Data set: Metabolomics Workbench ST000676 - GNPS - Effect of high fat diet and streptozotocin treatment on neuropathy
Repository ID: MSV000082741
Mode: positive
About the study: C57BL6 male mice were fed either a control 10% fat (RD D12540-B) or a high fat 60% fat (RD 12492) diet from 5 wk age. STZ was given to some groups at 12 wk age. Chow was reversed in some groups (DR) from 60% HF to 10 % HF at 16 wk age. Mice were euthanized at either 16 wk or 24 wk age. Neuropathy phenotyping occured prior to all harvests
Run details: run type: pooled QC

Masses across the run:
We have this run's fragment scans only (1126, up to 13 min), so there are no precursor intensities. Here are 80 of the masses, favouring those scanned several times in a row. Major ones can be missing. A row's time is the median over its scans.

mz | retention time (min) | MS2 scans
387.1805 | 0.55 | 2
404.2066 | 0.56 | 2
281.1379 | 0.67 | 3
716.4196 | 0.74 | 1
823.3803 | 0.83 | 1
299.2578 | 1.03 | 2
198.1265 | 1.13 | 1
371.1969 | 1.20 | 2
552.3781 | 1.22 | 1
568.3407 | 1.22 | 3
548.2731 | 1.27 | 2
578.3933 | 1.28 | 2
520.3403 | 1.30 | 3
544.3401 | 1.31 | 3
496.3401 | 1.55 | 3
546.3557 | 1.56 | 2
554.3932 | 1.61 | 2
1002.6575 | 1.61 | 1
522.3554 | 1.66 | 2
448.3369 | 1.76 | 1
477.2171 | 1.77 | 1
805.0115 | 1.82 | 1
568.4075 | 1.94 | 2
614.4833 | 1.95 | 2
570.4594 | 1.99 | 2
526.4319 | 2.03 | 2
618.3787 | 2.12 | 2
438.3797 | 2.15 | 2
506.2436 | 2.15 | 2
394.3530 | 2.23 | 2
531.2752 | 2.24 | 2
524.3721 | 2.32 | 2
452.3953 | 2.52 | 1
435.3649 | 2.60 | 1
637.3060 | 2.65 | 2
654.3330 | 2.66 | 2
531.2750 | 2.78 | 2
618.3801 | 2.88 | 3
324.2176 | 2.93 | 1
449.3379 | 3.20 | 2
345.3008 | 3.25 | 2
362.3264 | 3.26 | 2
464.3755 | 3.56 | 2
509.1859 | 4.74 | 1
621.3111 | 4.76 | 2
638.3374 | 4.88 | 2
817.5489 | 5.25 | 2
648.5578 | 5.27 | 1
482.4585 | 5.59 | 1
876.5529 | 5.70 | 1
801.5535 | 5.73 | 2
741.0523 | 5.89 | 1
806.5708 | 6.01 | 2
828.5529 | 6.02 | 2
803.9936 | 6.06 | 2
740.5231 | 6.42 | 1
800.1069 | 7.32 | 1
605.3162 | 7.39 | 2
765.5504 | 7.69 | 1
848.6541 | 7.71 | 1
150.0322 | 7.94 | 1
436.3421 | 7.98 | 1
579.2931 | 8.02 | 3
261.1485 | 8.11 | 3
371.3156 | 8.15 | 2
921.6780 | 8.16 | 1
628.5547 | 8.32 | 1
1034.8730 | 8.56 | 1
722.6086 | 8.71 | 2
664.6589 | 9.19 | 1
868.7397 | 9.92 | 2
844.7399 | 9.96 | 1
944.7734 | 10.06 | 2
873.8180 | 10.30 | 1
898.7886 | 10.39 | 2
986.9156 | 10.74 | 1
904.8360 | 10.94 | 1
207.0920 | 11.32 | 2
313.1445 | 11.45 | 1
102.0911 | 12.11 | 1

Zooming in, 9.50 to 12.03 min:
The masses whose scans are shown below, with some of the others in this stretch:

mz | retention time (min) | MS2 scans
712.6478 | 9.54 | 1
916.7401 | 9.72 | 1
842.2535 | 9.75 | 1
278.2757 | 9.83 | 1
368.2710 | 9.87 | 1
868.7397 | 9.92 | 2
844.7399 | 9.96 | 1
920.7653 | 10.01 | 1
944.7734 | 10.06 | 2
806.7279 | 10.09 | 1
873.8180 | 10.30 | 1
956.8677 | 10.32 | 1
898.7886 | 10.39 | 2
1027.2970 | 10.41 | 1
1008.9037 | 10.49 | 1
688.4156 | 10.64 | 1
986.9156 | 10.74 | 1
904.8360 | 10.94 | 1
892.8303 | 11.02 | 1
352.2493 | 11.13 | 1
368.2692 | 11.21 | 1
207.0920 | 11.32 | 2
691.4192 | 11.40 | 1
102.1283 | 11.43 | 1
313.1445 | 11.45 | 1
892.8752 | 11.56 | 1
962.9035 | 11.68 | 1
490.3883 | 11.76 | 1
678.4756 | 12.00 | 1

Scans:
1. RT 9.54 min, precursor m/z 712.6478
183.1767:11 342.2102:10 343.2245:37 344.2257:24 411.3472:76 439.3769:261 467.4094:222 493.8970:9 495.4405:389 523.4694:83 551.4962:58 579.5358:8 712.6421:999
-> triacylglycerol; TG 40:0; C43H82O6; [M+NH4]+.
Peaks: 712.6421 C43H86NO6+ (precursor); 523.4694 C33H63O4+; 495.4405 C31H59O4+; 467.4094 C29H55O4+; 439.3769 C27H51O4+; 411.3472 C25H47O4+

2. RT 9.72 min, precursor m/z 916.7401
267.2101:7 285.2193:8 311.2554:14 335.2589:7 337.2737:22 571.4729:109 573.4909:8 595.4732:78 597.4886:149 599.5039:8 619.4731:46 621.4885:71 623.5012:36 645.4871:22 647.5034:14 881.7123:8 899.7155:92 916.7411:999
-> [M+NH4]+ of TG 56:10, C59H94O6 (rule-based lipid annotation).
Peaks: 916.7411 C59H98NO6+ (precursor); 899.7155 C59H95O6+; 647.5034 C43H67O4+; 645.4871 C43H65O4+; 623.5012 C41H67O4+; 621.4885 C41H65O4+; 619.4731 C41H63O4+; 599.5039 C39H67O4+; 597.4886 C39H65O4+; 595.4732 C39H63O4+; 571.4729 C37H63O4+; 337.2737 C21H37O3+; 335.2589 C21H35O3+; 311.2554 C19H35O3+; 285.2193 C20H29O+; 267.2101 C20H27+

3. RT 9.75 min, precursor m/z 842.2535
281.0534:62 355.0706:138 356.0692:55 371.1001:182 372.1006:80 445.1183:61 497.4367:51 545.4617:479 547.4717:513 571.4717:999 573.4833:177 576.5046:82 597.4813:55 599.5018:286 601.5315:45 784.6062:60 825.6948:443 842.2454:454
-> Likely siloxane background ion. A better scan would help confirm this.

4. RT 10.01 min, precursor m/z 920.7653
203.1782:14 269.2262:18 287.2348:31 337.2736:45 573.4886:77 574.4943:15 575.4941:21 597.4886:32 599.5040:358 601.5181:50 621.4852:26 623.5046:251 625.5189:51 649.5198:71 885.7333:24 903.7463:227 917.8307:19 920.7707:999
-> Best ion formula, uncertain: C59H102NO6+.
Peaks: 920.7707 C59H102NO6+ (precursor); 903.7463 C59H99O6+; 885.7333 C59H97O5+; 649.5198 C43H69O4+; 625.5189 C41H69O4+; 623.5046 C41H67O4+; 621.4852 C41H65O4+; 601.5181 C39H69O4+; 599.5040 C39H67O4+; 597.4886 C39H65O4+; 573.4886 C37H65O4+; 337.2736 C21H37O3+; 287.2348 C20H31O+; 269.2262 C20H29+; 203.1782 C15H23+

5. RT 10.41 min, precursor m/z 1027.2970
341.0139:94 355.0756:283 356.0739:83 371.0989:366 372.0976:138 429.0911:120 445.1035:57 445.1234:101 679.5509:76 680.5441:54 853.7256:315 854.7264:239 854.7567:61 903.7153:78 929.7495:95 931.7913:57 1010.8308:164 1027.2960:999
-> Likely siloxane background ion. A better scan would help confirm this.

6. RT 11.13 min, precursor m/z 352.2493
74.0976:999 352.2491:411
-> The ion is C20H34NO4+. A better scan would help confirm this.

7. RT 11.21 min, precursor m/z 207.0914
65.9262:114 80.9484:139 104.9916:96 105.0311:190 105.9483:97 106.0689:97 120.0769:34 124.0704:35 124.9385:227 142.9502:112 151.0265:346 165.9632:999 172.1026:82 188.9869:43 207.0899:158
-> Likely inorganic or metal-containing ion.

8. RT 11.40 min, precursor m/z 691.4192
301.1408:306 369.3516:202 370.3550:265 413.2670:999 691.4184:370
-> Best ion formula, uncertain: C40H60NaO8+.
Peaks: 691.4184 C40H60NaO8+ (precursor); 369.3516 C27H45+

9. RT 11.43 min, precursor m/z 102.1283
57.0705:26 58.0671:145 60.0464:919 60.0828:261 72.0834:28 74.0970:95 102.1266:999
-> C6H16N+; most likely C6H15N as [M+H]+. No structure assigned. Much of the strong signal is not assigned to this ion.

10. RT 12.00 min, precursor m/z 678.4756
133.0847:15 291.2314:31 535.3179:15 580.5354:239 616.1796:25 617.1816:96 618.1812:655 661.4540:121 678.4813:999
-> Best ion formula, uncertain: C35H68NO11+.

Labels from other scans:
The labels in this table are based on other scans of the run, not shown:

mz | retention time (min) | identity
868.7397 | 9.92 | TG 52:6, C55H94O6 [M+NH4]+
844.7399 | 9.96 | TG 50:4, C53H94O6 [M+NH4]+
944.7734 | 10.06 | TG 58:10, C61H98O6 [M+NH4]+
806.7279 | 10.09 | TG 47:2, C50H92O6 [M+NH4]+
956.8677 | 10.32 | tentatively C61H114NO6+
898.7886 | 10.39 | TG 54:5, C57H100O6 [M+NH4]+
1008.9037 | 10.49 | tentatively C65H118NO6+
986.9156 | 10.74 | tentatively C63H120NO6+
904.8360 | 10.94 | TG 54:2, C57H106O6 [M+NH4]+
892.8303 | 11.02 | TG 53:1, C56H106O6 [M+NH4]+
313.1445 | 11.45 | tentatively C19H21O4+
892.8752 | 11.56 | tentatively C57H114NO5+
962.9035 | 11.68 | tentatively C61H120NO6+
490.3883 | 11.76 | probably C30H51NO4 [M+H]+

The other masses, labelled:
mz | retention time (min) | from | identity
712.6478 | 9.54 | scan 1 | TG 40:0, C43H82O6 [M+NH4]+
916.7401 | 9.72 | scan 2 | TG 56:10, C59H94O6 [M+NH4]+
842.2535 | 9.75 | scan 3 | probably a siloxane background ion
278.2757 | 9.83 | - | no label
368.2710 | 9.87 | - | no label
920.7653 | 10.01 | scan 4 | tentatively C59H102NO6+
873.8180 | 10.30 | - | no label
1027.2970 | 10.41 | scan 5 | probably a siloxane background ion
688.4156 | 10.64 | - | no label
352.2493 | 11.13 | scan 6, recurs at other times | probably C20H34NO4+ (perhaps background, or a peak's tail)
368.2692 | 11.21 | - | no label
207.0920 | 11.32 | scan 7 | probably an inorganic or metal-containing ion
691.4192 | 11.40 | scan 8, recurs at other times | tentatively C40H60NaO8+ (perhaps background, or a peak's tail)
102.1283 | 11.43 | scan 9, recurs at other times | probably C6H15N [M+H]+ (the spectrum may be mixed) (perhaps background, or a peak's tail)
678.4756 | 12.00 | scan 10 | tentatively C35H68NO11+